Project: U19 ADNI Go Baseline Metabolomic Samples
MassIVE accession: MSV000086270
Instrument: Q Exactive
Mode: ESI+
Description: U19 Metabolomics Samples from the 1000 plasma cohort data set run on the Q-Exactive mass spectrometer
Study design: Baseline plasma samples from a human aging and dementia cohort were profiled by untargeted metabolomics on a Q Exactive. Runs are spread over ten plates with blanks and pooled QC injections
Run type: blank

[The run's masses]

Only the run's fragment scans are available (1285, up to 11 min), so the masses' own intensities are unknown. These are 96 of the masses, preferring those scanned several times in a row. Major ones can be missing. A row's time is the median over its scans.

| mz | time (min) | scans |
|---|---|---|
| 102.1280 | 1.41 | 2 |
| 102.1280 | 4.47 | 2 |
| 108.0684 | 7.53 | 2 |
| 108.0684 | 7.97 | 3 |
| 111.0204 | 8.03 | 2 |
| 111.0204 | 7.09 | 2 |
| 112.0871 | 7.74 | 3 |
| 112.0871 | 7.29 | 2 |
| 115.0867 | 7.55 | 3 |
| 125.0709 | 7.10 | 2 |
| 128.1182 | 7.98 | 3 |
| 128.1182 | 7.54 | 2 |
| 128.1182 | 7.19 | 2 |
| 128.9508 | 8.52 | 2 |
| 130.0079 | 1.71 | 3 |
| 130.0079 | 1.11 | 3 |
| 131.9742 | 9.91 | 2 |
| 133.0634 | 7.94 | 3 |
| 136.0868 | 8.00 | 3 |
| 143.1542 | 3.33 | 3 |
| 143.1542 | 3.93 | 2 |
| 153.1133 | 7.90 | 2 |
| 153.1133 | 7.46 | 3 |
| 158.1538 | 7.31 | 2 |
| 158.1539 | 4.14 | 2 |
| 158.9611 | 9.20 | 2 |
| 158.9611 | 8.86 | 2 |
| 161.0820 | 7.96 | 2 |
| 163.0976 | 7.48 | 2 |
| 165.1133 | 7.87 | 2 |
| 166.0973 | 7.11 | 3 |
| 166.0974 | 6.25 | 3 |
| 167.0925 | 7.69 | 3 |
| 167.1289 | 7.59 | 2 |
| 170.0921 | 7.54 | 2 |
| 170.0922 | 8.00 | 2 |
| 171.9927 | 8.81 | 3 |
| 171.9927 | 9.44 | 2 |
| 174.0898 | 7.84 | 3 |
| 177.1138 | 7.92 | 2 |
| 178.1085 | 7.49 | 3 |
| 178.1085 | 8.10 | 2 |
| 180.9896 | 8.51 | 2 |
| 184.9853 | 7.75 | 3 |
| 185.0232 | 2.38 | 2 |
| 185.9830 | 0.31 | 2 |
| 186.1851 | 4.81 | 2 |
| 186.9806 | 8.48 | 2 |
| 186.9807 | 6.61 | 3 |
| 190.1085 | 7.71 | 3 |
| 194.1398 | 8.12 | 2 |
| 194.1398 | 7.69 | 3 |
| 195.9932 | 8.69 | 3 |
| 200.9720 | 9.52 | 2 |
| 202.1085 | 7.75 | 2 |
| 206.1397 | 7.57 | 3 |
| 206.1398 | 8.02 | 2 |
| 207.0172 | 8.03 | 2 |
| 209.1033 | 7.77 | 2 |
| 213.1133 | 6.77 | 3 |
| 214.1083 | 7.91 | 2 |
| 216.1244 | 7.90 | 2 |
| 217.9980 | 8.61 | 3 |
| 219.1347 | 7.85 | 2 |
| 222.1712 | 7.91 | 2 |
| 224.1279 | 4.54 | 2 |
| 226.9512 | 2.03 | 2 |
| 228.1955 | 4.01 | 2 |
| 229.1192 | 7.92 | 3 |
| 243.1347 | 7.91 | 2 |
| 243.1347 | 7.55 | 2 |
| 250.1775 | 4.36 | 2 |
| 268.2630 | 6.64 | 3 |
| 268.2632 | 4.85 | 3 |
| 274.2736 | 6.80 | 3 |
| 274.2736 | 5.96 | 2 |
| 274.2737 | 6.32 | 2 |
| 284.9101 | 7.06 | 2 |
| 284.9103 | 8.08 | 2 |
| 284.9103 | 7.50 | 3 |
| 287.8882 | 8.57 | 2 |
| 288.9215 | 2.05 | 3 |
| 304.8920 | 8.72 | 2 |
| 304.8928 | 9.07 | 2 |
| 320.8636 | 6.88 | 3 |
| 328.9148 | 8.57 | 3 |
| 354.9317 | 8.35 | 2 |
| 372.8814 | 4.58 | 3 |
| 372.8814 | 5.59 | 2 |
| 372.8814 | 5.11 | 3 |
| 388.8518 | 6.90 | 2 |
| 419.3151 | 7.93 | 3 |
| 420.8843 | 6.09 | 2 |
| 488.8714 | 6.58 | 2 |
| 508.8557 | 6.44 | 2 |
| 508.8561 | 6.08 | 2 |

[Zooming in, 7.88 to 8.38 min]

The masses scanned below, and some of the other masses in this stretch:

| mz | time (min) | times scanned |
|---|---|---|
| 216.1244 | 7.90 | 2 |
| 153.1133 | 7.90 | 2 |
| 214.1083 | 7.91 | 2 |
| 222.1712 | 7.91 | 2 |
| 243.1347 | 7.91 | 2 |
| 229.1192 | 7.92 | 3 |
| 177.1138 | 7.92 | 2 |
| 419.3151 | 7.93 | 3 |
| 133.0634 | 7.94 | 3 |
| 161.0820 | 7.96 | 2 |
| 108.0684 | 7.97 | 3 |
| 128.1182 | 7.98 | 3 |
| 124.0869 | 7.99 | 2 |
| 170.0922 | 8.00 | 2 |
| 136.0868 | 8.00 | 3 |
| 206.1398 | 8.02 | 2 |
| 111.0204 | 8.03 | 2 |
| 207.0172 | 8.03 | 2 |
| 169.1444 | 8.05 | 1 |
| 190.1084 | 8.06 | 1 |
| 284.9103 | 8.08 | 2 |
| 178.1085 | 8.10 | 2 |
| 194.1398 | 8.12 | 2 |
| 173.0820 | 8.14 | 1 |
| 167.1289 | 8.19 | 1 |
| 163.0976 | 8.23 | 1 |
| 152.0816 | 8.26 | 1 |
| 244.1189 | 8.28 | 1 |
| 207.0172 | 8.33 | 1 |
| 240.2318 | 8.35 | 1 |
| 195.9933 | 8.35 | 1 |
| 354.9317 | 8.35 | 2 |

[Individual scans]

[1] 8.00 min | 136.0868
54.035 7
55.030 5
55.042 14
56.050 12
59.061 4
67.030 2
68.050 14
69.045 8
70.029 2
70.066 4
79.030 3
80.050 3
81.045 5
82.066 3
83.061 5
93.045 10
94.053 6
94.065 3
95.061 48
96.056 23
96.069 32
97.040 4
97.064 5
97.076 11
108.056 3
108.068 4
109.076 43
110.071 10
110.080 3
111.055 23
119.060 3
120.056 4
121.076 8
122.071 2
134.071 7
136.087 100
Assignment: The ion is C7H10N3+.
Fragment ions:
  54.035 = C3H4N+ loss of C4H6N2
  55.030 = C2H3N2+ loss of C5H7N
  56.050 = C3H6N+ loss of C4H4N2
  59.061 = C2H7N2+ loss of C5H3N
  67.030 = C3H3N2+ loss of C4H7N
  68.050 = C4H6N+ loss of C3H4N2
  69.045 = C3H5N2+ loss of C4H5N
  70.066 = C4H8N+ loss of C3H2N2
  79.030 = C4H3N2+ loss of C3H7N
  80.050 = C5H6N+ loss of C2H4N2
  81.045 = C4H5N2+ loss of C3H5N
  82.066 = C5H8N+ loss of C2H2N2
  83.061 = C4H7N2+ loss of C3H3N
  93.045 = C5H5N2+ loss of C2H5N
  94.053 = C5H6N2+•
  94.065 = C6H8N+ loss of CH2N2
  95.061 = C5H7N2+ loss of C2H3N
  96.056 = C4H6N3+ loss of C3H4
  97.076 = C5H9N2+ loss of C2HN
  108.056 = C5H6N3+ loss of C2H4
  109.076 = C6H9N2+ loss of HCN
  110.071 = C5H8N3+ loss of C2H2
  119.060 = C7H7N2+ loss of NH3
  120.056 = C6H6N3+ loss of CH4
  122.071 = C6H8N3+ loss of CH2
  136.087 = C7H10N3+ (precursor)

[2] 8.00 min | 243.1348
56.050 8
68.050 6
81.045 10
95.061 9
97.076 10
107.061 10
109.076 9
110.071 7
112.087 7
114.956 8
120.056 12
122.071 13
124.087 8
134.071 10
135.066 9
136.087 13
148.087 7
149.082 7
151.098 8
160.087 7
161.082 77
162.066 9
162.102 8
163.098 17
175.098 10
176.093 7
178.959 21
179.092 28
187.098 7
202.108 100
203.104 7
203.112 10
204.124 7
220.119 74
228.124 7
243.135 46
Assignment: The ion is C12H15N6+. This ion alone may not settle the call.
Fragment ions:
  56.050 = C3H6N+
  68.050 = C4H6N+
  81.045 = C4H5N2+
  95.061 = C5H7N2+
  97.076 = C5H9N2+
  107.061 = C6H7N2+
  109.076 = C6H9N2+
  110.071 = C5H8N3+
  112.087 = C5H10N3+
  120.056 = C6H6N3+
  122.071 = C6H8N3+
  124.087 = C6H10N3+
  134.071 = C7H8N3+
  135.066 = C6H7N4+
  136.087 = C7H10N3+
  148.087 = C8H10N3+ loss of C4H5N3
  149.082 = C7H9N4+ loss of C5H6N2
  151.098 = C7H11N4+ loss of C5H4N2
  160.087 = C9H10N3+ loss of C3H5N3
  161.082 = C8H9N4+ loss of C4H6N2
  162.102 = C9H12N3+ loss of C3H3N3
  163.098 = C8H11N4+ loss of C4H4N2
  175.098 = C9H11N4+ loss of C3H4N2
  176.093 = C8H10N5+ loss of C4H5N
  187.098 = C10H11N4+ loss of C2H4N2
  202.108 = C10H12N5+ loss of C2H3N
  203.104 = C9H11N6+ loss of C3H4
  204.124 = C10H14N5+ loss of C2HN
  243.135 = C12H15N6+ (precursor)

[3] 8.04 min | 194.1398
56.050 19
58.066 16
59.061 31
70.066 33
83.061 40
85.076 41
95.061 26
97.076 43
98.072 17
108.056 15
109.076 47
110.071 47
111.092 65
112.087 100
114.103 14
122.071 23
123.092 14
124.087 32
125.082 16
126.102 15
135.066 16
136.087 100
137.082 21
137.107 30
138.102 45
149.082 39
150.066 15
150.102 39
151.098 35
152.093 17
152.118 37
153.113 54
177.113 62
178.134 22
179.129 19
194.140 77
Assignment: The ion is C9H16N5+.
Fragment ions:
  56.050 = C3H6N+
  58.066 = C3H8N+
  59.061 = C2H7N2+
  70.066 = C4H8N+
  83.061 = C4H7N2+
  85.076 = C4H9N2+
  95.061 = C5H7N2+ loss of C4H9N3
  97.076 = C5H9N2+ loss of C4H7N3
  98.072 = C4H8N3+ loss of C5H8N2
  108.056 = C5H6N3+ loss of C4H10N2
  109.076 = C6H9N2+ loss of C3H7N3
  110.071 = C5H8N3+ loss of C4H8N2
  111.092 = C6H11N2+ loss of C3H5N3
  112.087 = C5H10N3+ loss of C4H6N2
  114.103 = C5H12N3+ loss of C4H4N2
  122.071 = C6H8N3+ loss of C3H8N2
  123.092 = C7H11N2+ loss of C2H5N3
  124.087 = C6H10N3+ loss of C3H6N2
  125.082 = C5H9N4+ loss of C4H7N
  126.102 = C6H12N3+ loss of C3H4N2
  135.066 = C6H7N4+ loss of C3H9N
  136.087 = C7H10N3+ loss of C2H6N2
  137.082 = C6H9N4+ loss of C3H7N
  137.107 = C8H13N2+ loss of CH3N3
  138.102 = C7H12N3+ loss of C2H4N2
  149.082 = C7H9N4+ loss of C2H7N
  150.102 = C8H12N3+ loss of CH4N2
  151.098 = C7H11N4+ loss of C2H5N
  152.093 = C6H10N5+ loss of C3H6
  152.118 = C8H14N3+ loss of CH2N2
  153.113 = C7H13N4+ loss of C2H3N
  194.140 = C9H16N5+ (precursor)

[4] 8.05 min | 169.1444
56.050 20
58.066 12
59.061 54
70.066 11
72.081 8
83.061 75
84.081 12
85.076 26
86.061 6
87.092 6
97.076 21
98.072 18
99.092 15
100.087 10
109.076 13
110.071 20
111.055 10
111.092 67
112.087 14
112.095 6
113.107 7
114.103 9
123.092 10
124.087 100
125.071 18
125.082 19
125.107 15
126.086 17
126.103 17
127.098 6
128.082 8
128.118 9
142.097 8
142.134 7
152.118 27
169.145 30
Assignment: The ion is C8H17N4+.
Fragment ions:
  56.050 = C3H6N+
  58.066 = C3H8N+
  59.061 = C2H7N2+
  70.066 = C4H8N+ loss of C4H9N3
  72.081 = C4H10N+ loss of C4H7N3
  83.061 = C4H7N2+ loss of C4H10N2
  84.081 = C5H10N+ loss of C3H7N3
  85.076 = C4H9N2+ loss of C4H8N2
  87.092 = C4H11N2+ loss of C4H6N2
  97.076 = C5H9N2+ loss of C3H8N2
  98.072 = C4H8N3+ loss of C4H9N
  99.092 = C5H11N2+ loss of C3H6N2
  100.087 = C4H10N3+ loss of C4H7N
  109.076 = C6H9N2+ loss of C2H8N2
  110.071 = C5H8N3+ loss of C3H9N
  111.092 = C6H11N2+ loss of C2H6N2
  112.087 = C5H10N3+ loss of C3H7N
  113.107 = C6H13N2+ loss of C2H4N2
  114.103 = C5H12N3+ loss of C3H5N
  123.092 = C7H11N2+ loss of CH6N2
  124.087 = C6H10N3+ loss of C2H7N
  125.082 = C5H9N4+ loss of C3H8
  125.107 = C7H13N2+ loss of CH4N2
  126.103 = C6H12N3+ loss of C2H5N
  127.098 = C5H11N4+ loss of C3H6
  128.118 = C6H14N3+ loss of C2H3N
  142.134 = C7H16N3+ loss of HCN
  152.118 = C8H14N3+ loss of NH3
  169.145 = C8H17N4+ (precursor)

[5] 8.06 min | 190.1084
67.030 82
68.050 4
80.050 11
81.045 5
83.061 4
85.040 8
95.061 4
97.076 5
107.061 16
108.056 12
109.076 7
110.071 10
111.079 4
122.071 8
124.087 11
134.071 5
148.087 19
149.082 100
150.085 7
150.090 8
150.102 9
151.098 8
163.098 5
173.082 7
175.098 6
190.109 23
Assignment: The ion is C9H12N5+.
Fragment ions:
  67.030 = C3H3N2+
  68.050 = C4H6N+
  80.050 = C5H6N+
  81.045 = C4H5N2+
  83.061 = C4H7N2+
  95.061 = C5H7N2+ loss of C4H5N3
  97.076 = C5H9N2+ loss of C4H3N3
  107.061 = C6H7N2+ loss of C3H5N3
  108.056 = C5H6N3+ loss of C4H6N2
  109.076 = C6H9N2+ loss of C3H3N3
  110.071 = C5H8N3+ loss of C4H4N2
  122.071 = C6H8N3+ loss of C3H4N2
  124.087 = C6H10N3+ loss of C3H2N2
  134.071 = C7H8N3+ loss of C2H4N2
  148.087 = C8H10N3+ loss of CH2N2
  149.082 = C7H9N4+ loss of C2H3N
  150.102 = C8H12N3+ loss of CN2
  151.098 = C7H11N4+ loss of C2HN
  163.098 = C8H11N4+ loss of HCN
  173.082 = C9H9N4+ loss of NH3
  190.109 = C9H12N5+ (precursor)

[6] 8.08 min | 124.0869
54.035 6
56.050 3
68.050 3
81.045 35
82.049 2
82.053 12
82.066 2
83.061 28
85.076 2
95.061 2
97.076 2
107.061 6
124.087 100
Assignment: The ion is C6H10N3+.
Fragment ions:
  54.035 = C3H4N+ loss of C3H6N2
  56.050 = C3H6N+ loss of C3H4N2
  68.050 = C4H6N+ loss of C2H4N2
  81.045 = C4H5N2+ loss of C2H5N
  82.066 = C5H8N+ loss of CH2N2
  83.061 = C4H7N2+ loss of C2H3N
  85.076 = C4H9N2+ loss of C2HN
  95.061 = C5H7N2+ loss of CH3N
  97.076 = C5H9N2+ loss of HCN
  107.061 = C6H7N2+ loss of NH3
  124.087 = C6H10N3+ (precursor)

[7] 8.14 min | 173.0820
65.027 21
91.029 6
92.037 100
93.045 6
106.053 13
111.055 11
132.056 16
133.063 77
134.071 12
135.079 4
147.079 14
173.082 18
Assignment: The ion is C9H9N4+. Possibly formed in the source.
Fragment ions:
  65.027 = C4H3N+•
  91.029 = C5H3N2+ loss of C4H6N2
  92.037 = C5H4N2+•
  93.045 = C5H5N2+ loss of C4H4N2
  106.053 = C6H6N2+•
  132.056 = C7H6N3+ loss of C2H3N
  133.063 = C7H7N3+•
  134.071 = C7H8N3+ loss of C2HN
  147.079 = C8H9N3+•
  173.082 = C9H9N4+ (precursor)

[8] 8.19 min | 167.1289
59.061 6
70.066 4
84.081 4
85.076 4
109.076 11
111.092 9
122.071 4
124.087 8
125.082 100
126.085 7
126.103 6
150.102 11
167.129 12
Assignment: The ion is C8H15N4+.
Fragment ions:
  59.061 = C2H7N2+
  70.066 = C4H8N+ loss of C4H7N3
  84.081 = C5H10N+ loss of C3H5N3
  85.076 = C4H9N2+ loss of C4H6N2
  109.076 = C6H9N2+ loss of C2H6N2
  111.092 = C6H11N2+ loss of C2H4N2
  122.071 = C6H8N3+ loss of C2H7N
  124.087 = C6H10N3+ loss of C2H5N
  125.082 = C5H9N4+ loss of C3H6
  126.103 = C6H12N3+ loss of C2H3N
  150.102 = C8H12N3+ loss of NH3
  167.129 = C8H15N4+ (precursor)

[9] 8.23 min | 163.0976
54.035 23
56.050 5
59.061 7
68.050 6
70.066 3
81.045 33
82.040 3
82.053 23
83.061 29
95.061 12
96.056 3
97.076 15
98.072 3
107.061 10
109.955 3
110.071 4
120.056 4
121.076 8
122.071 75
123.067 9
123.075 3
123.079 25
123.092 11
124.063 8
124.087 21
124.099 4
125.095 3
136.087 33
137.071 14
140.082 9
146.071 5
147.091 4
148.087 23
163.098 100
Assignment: The ion is C8H11N4+.
Fragment ions:
  54.035 = C3H4N+
  56.050 = C3H6N+
  59.061 = C2H7N2+
  68.050 = C4H6N+ loss of C4H5N3
  70.066 = C4H8N+ loss of C4H3N3
  81.045 = C4H5N2+ loss of C4H6N2
  82.040 = C3H4N3+ loss of C5H7N
  83.061 = C4H7N2+ loss of C4H4N2
  95.061 = C5H7N2+ loss of C3H4N2
  96.056 = C4H6N3+ loss of C4H5N
  97.076 = C5H9N2+ loss of C3H2N2
  98.072 = C4H8N3+ loss of C4H3N
  107.061 = C6H7N2+ loss of C2H4N2
  110.071 = C5H8N3+ loss of C3H3N
  120.056 = C6H6N3+ loss of C2H5N
  121.076 = C7H9N2+ loss of CH2N2
  122.071 = C6H8N3+ loss of C2H3N
  123.067 = C5H7N4+ loss of C3H4
  123.079 = C6H9N3+•
  123.092 = C7H11N2+ loss of CN2
  124.087 = C6H10N3+ loss of C2HN
  136.087 = C7H10N3+ loss of HCN
  146.071 = C8H8N3+ loss of NH3
  163.098 = C8H11N4+ (precursor)

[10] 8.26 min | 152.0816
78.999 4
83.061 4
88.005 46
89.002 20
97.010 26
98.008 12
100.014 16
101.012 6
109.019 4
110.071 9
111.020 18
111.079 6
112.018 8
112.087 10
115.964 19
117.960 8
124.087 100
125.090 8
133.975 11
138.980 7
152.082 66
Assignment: The ion is C7H10N3O+.
Ranked candidates:
  0.28 1-Methyl-L-histidine, Cn1cnc(CC(N)C(=O)O)c1 as [M+H-H2O]+
  0.08 N-Methylhistidine, CNC(Cc1cnc[nH]1)C(=O)O as [M+H-H2O]+
  0.04 3-methylhistidine, C[n+]1c[nH]cc1CC(N)C(=O)O as [M+H-H2O]+
  0.60 something else
Fragment ions:
  83.061 = C4H7N2+ loss of C3H3NO
  110.071 = C5H8N3+ loss of C2H2O
  124.087 = C6H10N3+ loss of CO
  152.082 = C7H10N3O+ (precursor)

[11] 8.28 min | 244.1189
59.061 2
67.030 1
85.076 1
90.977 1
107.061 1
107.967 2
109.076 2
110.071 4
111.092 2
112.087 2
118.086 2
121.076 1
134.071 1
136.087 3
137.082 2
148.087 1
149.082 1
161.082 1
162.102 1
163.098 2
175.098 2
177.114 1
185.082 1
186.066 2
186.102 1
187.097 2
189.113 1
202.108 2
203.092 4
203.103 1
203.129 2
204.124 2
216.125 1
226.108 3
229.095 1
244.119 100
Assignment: Best formula C12H13N5O as [M+H]+; not identified further.
Fragment ions:
  59.061 = C2H7N2+
  67.030 = C3H3N2+
  85.076 = C4H9N2+
  107.061 = C6H7N2+
  109.076 = C6H9N2+
  110.071 = C5H8N3+
  111.092 = C6H11N2+
  112.087 = C5H10N3+
  121.076 = C7H9N2+
  134.071 = C7H8N3+
  136.087 = C7H10N3+
  137.082 = C6H9N4+
  148.087 = C8H10N3+ loss of C4H4N2O
  149.082 = C7H9N4+ loss of C5H5NO
  161.082 = C8H9N4+ loss of C4H5NO
  162.102 = C9H12N3+ loss of C3H2N2O
  163.098 = C8H11N4+ loss of C4H3NO
  175.098 = C9H11N4+ loss of C3H3NO
  185.082 = C10H9N4+ loss of C2H5NO
  186.066 = C10H8N3O+ loss of C2H6N2
  186.102 = C11H12N3+ loss of CH2N2O
  187.097 = C10H11N4+ loss of C2H3NO
  189.113 = C10H13N4+ loss of C2HNO
  202.108 = C10H12N5+ loss of C2H2O
  203.092 = C10H11N4O+ loss of C2H3N
  216.125 = C11H14N5+ loss of CO
  226.108 = C12H12N5+ loss of H2O
  229.095 = C11H11N5O+•
  244.119 = C12H14N5O+ (precursor)

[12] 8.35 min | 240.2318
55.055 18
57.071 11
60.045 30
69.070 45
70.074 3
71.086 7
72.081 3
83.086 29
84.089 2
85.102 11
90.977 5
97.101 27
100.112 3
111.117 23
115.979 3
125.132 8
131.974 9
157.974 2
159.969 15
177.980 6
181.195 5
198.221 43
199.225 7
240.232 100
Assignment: The ion is C15H30NO+.
Fragment ions:
  55.055 = C4H7+
  57.071 = C4H9+
  60.045 = C2H6NO+
  69.070 = C5H9+
  71.086 = C5H11+
  72.081 = C4H10N+
  83.086 = C6H11+
  85.102 = C6H13+
  97.101 = C7H13+
  100.112 = C6H14N+
  111.117 = C8H15+
  125.132 = C9H17+
  181.195 = C13H25+ loss of C2H5NO
  198.221 = C13H28N+ loss of C2H2O
  240.232 = C15H30NO+ (precursor)

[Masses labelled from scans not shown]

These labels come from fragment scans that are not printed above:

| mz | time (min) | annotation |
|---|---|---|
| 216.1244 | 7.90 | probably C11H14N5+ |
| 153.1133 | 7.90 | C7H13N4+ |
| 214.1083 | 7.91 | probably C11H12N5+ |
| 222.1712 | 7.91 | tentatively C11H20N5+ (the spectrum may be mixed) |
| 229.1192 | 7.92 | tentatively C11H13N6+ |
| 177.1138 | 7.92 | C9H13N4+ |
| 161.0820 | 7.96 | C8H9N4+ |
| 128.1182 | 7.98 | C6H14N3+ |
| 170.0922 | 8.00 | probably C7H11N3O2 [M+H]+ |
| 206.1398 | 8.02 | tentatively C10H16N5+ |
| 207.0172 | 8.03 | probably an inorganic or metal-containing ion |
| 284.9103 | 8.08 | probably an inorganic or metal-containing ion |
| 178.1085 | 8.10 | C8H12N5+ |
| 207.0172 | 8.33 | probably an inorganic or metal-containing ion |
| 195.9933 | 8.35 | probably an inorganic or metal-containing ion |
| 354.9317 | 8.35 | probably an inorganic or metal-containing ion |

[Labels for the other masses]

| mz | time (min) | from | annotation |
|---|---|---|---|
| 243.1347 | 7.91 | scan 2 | probably C12H15N6+ |
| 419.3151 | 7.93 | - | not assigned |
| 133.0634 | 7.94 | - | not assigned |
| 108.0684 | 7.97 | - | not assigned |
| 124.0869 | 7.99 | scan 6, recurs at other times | C6H10N3+ (perhaps background, or a peak's tail) |
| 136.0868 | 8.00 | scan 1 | C7H10N3+ |
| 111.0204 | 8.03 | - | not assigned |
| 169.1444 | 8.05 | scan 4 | C8H17N4+ |
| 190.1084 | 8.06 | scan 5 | C9H12N5+ |
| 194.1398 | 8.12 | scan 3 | C9H16N5+ |
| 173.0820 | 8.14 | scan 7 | probably C9H9N4+ |
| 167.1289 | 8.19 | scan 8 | C8H15N4+ |
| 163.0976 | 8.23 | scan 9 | C8H11N4+ |
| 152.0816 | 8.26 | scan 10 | C7H10N3O+ |
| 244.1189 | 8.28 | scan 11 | probably C12H13N5O [M+H]+ |
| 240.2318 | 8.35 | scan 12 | C15H30NO+ |